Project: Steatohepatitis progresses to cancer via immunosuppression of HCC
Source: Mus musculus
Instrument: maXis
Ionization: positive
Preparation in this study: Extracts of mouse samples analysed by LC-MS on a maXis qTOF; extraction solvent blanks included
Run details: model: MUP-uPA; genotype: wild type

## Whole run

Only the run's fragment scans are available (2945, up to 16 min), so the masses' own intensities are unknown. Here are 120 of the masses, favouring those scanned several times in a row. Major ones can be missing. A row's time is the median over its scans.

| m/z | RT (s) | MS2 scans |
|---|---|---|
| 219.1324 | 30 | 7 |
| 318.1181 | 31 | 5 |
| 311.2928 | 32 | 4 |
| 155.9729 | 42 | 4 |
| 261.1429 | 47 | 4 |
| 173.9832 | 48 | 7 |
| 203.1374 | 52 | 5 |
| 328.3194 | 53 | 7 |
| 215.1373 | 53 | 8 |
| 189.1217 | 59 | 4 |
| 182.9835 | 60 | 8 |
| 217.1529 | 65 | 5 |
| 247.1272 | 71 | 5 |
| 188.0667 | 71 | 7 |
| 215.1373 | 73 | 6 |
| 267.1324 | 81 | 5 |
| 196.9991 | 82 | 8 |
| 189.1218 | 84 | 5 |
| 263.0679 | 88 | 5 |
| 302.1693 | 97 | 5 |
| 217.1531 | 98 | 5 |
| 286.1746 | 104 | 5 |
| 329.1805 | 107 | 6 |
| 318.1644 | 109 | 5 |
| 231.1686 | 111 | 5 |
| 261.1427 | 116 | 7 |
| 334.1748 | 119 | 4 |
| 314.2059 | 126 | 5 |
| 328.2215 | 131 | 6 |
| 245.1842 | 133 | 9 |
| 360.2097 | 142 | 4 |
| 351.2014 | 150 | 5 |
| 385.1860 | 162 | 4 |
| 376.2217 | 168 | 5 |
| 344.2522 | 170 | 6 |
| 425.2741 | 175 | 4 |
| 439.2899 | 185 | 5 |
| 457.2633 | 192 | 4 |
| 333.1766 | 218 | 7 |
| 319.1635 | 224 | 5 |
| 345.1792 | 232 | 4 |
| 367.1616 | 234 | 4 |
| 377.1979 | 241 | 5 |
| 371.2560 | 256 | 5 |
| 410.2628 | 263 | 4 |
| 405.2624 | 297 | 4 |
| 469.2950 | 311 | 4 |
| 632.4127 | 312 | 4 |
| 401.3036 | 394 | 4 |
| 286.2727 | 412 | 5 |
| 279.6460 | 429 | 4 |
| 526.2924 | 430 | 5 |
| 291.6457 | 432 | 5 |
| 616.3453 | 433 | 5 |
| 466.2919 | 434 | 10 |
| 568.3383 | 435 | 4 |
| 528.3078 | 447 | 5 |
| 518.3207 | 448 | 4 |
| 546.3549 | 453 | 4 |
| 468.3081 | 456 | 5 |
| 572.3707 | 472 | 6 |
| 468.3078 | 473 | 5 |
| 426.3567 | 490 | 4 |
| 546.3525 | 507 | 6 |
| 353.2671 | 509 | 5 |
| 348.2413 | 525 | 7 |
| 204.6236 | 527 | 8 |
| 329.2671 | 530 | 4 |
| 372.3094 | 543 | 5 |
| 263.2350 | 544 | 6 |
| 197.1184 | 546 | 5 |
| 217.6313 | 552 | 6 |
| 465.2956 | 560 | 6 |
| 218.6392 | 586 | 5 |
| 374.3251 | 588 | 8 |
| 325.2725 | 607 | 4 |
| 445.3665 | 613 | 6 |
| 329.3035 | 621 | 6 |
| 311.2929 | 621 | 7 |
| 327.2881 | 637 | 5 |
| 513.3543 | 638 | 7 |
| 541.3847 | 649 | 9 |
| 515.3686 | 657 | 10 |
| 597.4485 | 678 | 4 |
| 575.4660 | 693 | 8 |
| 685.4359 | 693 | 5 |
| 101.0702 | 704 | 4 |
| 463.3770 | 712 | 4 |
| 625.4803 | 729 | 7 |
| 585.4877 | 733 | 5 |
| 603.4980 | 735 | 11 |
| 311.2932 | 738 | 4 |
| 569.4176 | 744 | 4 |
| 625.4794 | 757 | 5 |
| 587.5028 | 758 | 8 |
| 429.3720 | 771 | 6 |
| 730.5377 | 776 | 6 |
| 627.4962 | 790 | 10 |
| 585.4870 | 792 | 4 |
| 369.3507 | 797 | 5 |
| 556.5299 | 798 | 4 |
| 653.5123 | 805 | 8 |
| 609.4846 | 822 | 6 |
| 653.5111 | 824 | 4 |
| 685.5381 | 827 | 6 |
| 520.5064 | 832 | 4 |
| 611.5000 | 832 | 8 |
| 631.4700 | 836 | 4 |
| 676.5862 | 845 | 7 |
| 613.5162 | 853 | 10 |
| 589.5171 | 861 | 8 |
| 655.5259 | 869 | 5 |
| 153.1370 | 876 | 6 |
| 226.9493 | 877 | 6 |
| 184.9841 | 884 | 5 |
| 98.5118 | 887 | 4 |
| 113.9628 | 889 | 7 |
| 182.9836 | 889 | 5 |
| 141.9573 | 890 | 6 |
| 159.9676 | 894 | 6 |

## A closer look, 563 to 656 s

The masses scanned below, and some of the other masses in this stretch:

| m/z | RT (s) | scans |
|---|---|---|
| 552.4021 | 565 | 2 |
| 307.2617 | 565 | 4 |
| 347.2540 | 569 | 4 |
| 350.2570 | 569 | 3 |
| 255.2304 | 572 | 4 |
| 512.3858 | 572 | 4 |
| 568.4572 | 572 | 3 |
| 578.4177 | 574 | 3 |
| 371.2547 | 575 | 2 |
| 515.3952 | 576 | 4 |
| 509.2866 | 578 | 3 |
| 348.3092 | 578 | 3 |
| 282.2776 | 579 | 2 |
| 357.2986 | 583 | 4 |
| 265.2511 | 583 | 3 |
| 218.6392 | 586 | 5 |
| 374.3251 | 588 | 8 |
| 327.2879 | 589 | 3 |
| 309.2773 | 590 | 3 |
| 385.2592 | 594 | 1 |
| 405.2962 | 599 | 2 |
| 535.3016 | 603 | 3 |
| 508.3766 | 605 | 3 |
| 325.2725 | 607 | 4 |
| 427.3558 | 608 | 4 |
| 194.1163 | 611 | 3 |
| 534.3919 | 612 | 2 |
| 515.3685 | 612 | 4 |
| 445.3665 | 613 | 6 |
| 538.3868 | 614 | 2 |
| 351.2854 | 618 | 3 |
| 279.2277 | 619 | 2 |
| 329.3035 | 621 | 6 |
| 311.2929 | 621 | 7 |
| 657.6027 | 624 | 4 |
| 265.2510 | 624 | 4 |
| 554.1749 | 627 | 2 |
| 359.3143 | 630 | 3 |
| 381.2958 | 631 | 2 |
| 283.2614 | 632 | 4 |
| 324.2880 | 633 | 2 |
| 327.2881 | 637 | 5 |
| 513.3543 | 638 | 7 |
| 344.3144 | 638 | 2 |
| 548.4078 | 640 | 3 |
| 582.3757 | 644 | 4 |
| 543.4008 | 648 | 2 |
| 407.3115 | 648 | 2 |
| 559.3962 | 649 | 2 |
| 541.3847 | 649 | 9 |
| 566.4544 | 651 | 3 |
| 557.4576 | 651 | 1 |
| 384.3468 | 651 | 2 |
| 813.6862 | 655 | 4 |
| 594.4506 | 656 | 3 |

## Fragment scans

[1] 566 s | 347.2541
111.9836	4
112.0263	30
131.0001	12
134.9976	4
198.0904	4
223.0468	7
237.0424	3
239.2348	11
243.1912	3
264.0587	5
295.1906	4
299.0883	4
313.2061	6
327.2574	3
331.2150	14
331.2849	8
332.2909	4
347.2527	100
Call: Ion formula probably C22H35O3+. This scan alone may not settle the call.

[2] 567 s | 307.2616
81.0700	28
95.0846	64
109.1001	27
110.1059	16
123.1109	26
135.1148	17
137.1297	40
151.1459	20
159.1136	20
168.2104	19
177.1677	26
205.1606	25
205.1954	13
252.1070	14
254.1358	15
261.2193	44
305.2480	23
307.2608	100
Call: Tentatively the lipid FA 18:3 ethyl ester (C20H34O2, [M+H]+).

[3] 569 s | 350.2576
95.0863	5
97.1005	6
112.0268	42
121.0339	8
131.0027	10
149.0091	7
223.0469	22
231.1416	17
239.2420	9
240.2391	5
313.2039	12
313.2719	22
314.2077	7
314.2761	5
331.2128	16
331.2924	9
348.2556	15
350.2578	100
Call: Low-mass fragments fit 97.1005 C7H13+, 95.0863 C7H11+. Formula: undetermined. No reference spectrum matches.

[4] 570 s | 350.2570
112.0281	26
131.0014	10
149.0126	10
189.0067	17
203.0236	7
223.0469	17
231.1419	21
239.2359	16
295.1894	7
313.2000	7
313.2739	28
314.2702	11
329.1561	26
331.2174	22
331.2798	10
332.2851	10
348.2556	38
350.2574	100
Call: Formula: undetermined. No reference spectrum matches.

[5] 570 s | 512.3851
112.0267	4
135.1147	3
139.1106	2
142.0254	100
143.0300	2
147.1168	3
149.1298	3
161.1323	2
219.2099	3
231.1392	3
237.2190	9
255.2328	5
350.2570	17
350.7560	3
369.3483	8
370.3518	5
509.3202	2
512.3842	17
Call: Ion C29H55NO4P+, likely [M+H]+ of C29H54NO4P; structure open. Likely class: Steroids and steroid derivatives.
Chance of each structure for C29H54NO4P [M+H]+: CC(C)CCCC(C)C1CCC2C3CCC4CC(OP(=O)(O)OCCN)CCC4(C)C3CCC12C (in silico) (16%) | not listed (84%)
Assigned peaks: m/z 142.0254 C2H9NO4P+ | m/z 237.2190 C16H29O+ | m/z 369.3483 C27H45+

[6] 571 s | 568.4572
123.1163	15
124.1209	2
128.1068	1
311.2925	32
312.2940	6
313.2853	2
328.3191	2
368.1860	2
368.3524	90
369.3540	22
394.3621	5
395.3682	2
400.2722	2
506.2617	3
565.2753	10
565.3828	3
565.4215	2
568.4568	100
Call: Ion C33H62NO6+, likely [M+H]+ of C33H61NO6; structure open.
Chance of each structure for C33H61NO6 [M+H]+: CCCCCCCCCCCCCCCCCC(=O)OCCN1C(C)(C)CC(OC(=O)CCC(=O)O)CC1(C)C (in silico) (22%) | not listed (78%)
Assigned peaks: m/z 123.1163 C9H15+ | m/z 311.2925 C20H39O2+ | m/z 368.3524 C23H46NO2+ | m/z 394.3621 C25H48NO2+ | m/z 568.4568 precursor

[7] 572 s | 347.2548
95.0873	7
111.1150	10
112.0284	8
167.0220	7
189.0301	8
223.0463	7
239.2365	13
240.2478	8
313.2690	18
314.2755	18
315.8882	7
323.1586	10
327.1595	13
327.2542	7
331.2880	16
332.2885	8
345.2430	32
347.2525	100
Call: Mass differences fit H2S to 313.2690. Low-mass fragments fit 111.1150 C8H15+. Formula: undetermined. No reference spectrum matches.

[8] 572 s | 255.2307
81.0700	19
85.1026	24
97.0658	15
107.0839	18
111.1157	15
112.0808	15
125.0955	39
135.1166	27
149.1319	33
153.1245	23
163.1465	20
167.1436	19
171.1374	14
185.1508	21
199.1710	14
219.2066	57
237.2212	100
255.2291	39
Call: Tentatively the lipid FA 16:1 (C16H30O2, [M+H]+).
Assigned peaks: m/z 81.0700 C6H9+ | m/z 97.0658 C6H9O+ | m/z 107.0839 C8H11+ | m/z 111.1157 C8H15+ | m/z 125.0955 C8H13O+ | m/z 135.1166 C10H15+ | m/z 167.1436 C11H19O+ (C5H12O lost) | m/z 171.1374 C10H19O2+ (C6H12 lost) | m/z 185.1508 C11H21O2+ (C5H10 lost) | m/z 237.2212 C16H29O+ (H2O lost) | m/z 255.2291 precursor

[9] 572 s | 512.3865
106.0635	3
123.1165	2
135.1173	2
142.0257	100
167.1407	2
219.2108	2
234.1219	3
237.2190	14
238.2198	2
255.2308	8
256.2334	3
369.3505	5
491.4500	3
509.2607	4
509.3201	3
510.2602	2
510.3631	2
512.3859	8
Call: Ion formula probably C29H55NO4P+. This scan alone may not settle the call.
Assigned peaks: m/z 237.2190 C16H29O+ | m/z 369.3505 C27H45+ | m/z 512.3859 precursor

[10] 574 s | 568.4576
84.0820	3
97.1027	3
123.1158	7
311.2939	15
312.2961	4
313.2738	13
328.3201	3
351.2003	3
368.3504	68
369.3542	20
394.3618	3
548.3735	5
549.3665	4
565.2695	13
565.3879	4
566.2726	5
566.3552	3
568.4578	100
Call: Ion C33H62NO6+, likely [M+H]+ of C33H61NO6; structure open.
Chance of each structure for C33H61NO6 [M+H]+: CCCCCCCCCCCCCCCCCC(=O)OCCN1C(C)(C)CC(OC(=O)CCC(=O)O)CC1(C)C (in silico) (21%) | not listed (79%)
Assigned peaks: m/z 84.0820 C5H10N+ | m/z 123.1158 C9H15+ | m/z 311.2939 C20H39O2+ | m/z 313.2738 C19H37O3+ | m/z 328.3201 C20H42NO2+ | m/z 368.3504 C23H46NO2+ | m/z 394.3618 C25H48NO2+ | m/z 568.4578 precursor

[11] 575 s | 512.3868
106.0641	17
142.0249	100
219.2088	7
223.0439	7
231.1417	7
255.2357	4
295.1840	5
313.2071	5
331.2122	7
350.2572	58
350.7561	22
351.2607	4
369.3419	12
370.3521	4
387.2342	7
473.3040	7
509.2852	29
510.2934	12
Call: Ion C29H55NO4P+, likely [M+H]+ of C29H54NO4P; structure open. Likely class: Steroids and steroid derivatives. This scan alone may not settle the call.
Chance of each structure for C29H54NO4P [M+H]+: CC(C)CCCC(C)C1CCC2C3CCC4CC(OP(=O)(O)OCCN)CCC4(C)C3CCC12C (in silico) (12%) | not listed (88%)
Assigned peaks: m/z 106.0641 C7H8N+ | m/z 142.0249 C2H9NO4P+ | m/z 219.2088 C16H27+

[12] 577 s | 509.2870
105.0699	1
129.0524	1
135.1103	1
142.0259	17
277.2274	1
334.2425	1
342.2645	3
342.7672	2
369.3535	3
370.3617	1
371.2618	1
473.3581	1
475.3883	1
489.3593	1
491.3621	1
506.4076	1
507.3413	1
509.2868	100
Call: Ion formula probably C29H42NaO6+. This scan alone may not settle the call.
Assigned peaks: m/z 105.0699 C8H9+ | m/z 509.2868 precursor

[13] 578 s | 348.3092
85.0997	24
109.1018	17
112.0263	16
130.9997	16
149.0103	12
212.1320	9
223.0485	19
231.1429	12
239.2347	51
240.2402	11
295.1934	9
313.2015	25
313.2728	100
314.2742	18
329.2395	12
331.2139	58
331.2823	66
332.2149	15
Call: Likely the lipid MG 16:0 (C19H38O4, [M+NH4]+).
Assigned peaks: m/z 85.0997 C6H13+ | m/z 109.1018 C8H13+ | m/z 239.2347 C16H31O+ | m/z 313.2728 C19H37O3+ (H2O + NH3 lost) | m/z 331.2823 C19H39O4+ (NH3 lost)

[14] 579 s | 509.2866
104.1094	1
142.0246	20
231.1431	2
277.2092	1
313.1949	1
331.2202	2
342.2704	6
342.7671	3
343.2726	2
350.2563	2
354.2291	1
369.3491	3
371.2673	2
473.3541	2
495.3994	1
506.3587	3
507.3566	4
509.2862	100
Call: Ion formula probably C29H42NaO6+. This scan alone may not settle the call.
Assigned peaks: m/z 277.2092 C16H30NaO2+ | m/z 313.1949 C15H30NaO5+ | m/z 331.2202 C19H32NaO3+ | m/z 509.2862 precursor

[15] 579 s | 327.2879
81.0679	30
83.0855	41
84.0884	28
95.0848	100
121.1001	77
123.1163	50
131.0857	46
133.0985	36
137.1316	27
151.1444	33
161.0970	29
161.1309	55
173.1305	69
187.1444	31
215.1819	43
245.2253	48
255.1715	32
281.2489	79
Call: Ion formula probably C20H39O3+.
Assigned peaks: m/z 81.0679 C6H9+ | m/z 83.0855 C6H11+ | m/z 95.0848 C7H11+ | m/z 121.1001 C9H13+ | m/z 123.1163 C9H15+ | m/z 131.0857 C10H11+ | m/z 137.1316 C10H17+ | m/z 161.1309 C12H17+ | m/z 173.1305 C13H17+ | m/z 245.2253 C18H29+ | m/z 281.2489 C18H33O2+ (C2H6O lost)

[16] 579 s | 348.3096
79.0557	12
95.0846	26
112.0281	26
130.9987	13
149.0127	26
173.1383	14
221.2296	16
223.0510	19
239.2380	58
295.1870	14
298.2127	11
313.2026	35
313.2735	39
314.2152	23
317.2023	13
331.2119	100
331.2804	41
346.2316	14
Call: Ion formula probably C19H42NO4+. Much of the strong signal is not assigned to this ion.

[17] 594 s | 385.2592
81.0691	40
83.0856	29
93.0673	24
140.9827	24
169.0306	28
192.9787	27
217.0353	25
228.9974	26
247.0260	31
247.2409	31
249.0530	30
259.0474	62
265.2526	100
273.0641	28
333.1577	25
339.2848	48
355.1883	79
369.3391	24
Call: Low-mass fragments fit 83.0856 C6H11+. Formula: undetermined. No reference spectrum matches.

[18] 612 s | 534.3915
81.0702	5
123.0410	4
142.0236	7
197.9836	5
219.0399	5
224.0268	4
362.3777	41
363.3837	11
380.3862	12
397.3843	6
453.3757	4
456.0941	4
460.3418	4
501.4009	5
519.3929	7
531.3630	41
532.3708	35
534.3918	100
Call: Low-mass fragments fit 81.0702 C6H9+. Candidate ion formulas, none certain: C28H57NO6P+ 0.20. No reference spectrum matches.

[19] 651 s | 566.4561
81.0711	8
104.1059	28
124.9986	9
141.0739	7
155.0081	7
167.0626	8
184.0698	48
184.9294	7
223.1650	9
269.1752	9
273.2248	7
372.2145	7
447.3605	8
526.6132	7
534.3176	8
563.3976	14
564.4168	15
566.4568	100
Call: Ion formula C30H65NO6P+; adduct and structure open. This scan alone may not settle the call.

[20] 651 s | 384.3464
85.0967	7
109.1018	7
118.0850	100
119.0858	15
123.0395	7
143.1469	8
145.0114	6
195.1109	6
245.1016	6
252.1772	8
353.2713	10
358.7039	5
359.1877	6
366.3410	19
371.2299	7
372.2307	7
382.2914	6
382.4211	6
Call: Tentatively N-Stearoyl valine, CCCCCCCCCCCCCCCCCC(=O)NC(C(=O)O)C(C)C or a related isomer (C23H45NO3, [M+H]+). Likely class: Carboxylic acids and derivatives.
Chance of each structure for C23H45NO3 [M+H]+: N-Stearoyl valine, CCCCCCCCCCCCCCCCCC(=O)NC(C(=O)O)C(C)C (23%) | 2-(octadecanoylamino)pentanoic acid, CCCCCCCCCCCCCCCCCC(=O)NC(CCC)C(=O)O (4%) | not listed (73%)
Assigned peaks: m/z 109.1018 C8H13+ | m/z 118.0850 C5H12NO2+

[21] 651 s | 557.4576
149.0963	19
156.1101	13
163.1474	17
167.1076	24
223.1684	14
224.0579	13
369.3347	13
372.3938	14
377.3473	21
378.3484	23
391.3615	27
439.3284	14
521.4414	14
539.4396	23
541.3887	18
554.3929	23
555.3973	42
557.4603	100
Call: Formula: undetermined. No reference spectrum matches.

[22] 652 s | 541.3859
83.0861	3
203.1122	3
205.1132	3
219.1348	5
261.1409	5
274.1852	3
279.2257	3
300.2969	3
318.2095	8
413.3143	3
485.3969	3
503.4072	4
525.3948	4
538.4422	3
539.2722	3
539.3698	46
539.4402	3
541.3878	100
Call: Ion formula probably C34H53O5+. This scan alone may not settle the call.

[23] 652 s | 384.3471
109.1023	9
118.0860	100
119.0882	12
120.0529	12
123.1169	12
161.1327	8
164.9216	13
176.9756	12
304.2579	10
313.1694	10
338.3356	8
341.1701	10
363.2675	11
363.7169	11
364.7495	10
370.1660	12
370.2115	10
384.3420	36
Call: Tentatively N-Stearoyl valine, CCCCCCCCCCCCCCCCCC(=O)NC(C(=O)O)C(C)C or a related isomer (C23H45NO3, [M+H]+). Likely class: Carboxylic acids and derivatives.
Chance of each structure for C23H45NO3 [M+H]+: N-Stearoyl valine, CCCCCCCCCCCCCCCCCC(=O)NC(C(=O)O)C(C)C (34%) | 2-(octadecanoylamino)pentanoic acid, CCCCCCCCCCCCCCCCCC(=O)NC(CCC)C(=O)O (8%) | not listed (58%)
Assigned peaks: m/z 109.1023 C8H13+ | m/z 118.0860 C5H12NO2+ | m/z 123.1169 C9H15+ | m/z 161.1327 C12H17+ | m/z 384.3420 precursor

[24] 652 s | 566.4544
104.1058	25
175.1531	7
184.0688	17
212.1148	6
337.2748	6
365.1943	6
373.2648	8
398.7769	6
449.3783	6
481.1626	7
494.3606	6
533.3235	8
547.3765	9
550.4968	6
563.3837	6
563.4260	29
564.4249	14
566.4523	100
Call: Ion formula C30H65NO6P+; adduct and structure open. This scan alone may not settle the call.

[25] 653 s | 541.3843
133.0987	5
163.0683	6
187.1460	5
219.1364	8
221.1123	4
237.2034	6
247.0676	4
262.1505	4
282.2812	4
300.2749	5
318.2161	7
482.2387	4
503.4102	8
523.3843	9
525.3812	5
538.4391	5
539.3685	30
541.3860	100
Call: Ion formula probably C34H53O5+. This scan alone may not settle the call.

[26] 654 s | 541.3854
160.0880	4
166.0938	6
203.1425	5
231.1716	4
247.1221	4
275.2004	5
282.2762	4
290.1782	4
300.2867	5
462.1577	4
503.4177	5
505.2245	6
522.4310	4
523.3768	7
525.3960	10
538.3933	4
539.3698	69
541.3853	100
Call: Ion formula probably C34H53O5+. This scan alone may not settle the call.

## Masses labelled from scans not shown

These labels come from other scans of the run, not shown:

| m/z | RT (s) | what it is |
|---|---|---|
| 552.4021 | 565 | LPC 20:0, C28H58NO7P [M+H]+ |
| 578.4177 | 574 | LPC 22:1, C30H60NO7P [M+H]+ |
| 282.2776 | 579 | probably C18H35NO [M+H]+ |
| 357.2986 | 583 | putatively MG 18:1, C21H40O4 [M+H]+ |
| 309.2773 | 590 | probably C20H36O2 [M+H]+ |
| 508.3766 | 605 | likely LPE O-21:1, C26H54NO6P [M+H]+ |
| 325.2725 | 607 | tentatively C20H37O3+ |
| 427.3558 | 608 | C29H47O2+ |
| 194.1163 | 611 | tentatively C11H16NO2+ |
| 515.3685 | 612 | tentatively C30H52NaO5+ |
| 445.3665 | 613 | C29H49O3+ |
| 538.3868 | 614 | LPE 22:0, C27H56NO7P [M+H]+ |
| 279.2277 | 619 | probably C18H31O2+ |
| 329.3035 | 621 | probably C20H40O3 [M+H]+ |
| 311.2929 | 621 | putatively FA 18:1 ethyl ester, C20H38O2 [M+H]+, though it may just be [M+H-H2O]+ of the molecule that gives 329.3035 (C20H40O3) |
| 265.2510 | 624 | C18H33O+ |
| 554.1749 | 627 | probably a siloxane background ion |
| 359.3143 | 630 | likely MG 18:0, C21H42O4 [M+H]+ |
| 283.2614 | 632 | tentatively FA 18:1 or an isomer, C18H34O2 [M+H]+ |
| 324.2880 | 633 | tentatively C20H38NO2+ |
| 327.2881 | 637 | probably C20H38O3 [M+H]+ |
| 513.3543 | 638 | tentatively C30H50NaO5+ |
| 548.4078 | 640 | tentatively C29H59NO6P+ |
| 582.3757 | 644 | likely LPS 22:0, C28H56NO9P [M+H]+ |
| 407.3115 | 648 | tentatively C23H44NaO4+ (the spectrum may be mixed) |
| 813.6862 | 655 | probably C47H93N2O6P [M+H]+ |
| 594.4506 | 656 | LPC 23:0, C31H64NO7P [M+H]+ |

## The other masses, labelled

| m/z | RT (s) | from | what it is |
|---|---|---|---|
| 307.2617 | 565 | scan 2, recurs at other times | tentatively FA 18:3 ethyl ester, C20H34O2 [M+H]+ (perhaps background, or a peak's tail) |
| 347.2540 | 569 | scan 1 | tentatively C22H35O3+ |
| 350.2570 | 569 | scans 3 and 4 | not assigned |
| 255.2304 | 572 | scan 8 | tentatively FA 16:1, C16H30O2 [M+H]+ |
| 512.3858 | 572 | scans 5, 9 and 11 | probably C29H54NO4P [M+H]+ |
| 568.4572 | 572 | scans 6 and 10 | probably C33H61NO6 [M+H]+ |
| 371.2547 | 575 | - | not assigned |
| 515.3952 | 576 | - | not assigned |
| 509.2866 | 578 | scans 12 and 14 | tentatively C29H42NaO6+ |
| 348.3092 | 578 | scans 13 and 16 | likely MG 16:0, C19H38O4 [M+NH4]+ |
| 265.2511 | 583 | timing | probably [M+H-NH3]+ of the molecule that gives 282.2776 (C18H35NO) |
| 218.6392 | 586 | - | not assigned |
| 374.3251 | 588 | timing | probably [M+NH4]+ of the molecule that gives 357.2986 (putatively MG 18:1) |
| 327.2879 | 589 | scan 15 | tentatively C20H39O3+ |
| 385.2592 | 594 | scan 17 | not assigned |
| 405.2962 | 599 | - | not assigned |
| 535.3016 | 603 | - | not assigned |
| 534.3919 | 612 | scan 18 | not assigned |
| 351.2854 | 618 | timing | probably [M+Na]+ of the molecule that gives 329.3035 (C20H40O3) |
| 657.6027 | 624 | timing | probably [2M+H]+ of the molecule that gives 329.3035 (C20H40O3) |
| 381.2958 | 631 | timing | probably [M+Na]+ of the molecule that gives 359.3143 (likely MG 18:0) |
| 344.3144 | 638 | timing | probably [M+NH4]+ of the molecule that gives 327.2881 (C20H38O3) |
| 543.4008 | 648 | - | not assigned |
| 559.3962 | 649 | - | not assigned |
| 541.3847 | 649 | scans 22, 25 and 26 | tentatively C34H53O5+ |
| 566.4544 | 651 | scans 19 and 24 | probably C30H65NO6P+ |
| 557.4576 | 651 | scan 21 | not assigned |
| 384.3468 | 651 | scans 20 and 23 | tentatively N-Stearoyl valine or an isomer, C23H45NO3 [M+H]+ |

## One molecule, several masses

- At 579 s, 2 masses probably come from one molecule, C18H35NO: 282.2776 [M+H]+ and 265.2511 [M+H-NH3]+.
- At 583 s, 2 masses probably come from one molecule, putatively MG 18:1 (C21H40O4): 357.2986 [M+H]+ and 374.3251 [M+NH4]+.
- At 621 s, 3 masses probably come from one molecule, C20H40O3: 329.3035 [M+H]+, 351.2854 [M+Na]+ and 657.6027 [2M+H]+.
- At 630 s, 2 masses probably come from one molecule, likely MG 18:0 (C21H42O4): 359.3143 [M+H]+ and 381.2958 [M+Na]+.
- At 637 s, 2 masses probably come from one molecule, C20H38O3: 327.2881 [M+H]+ and 344.3144 [M+NH4]+.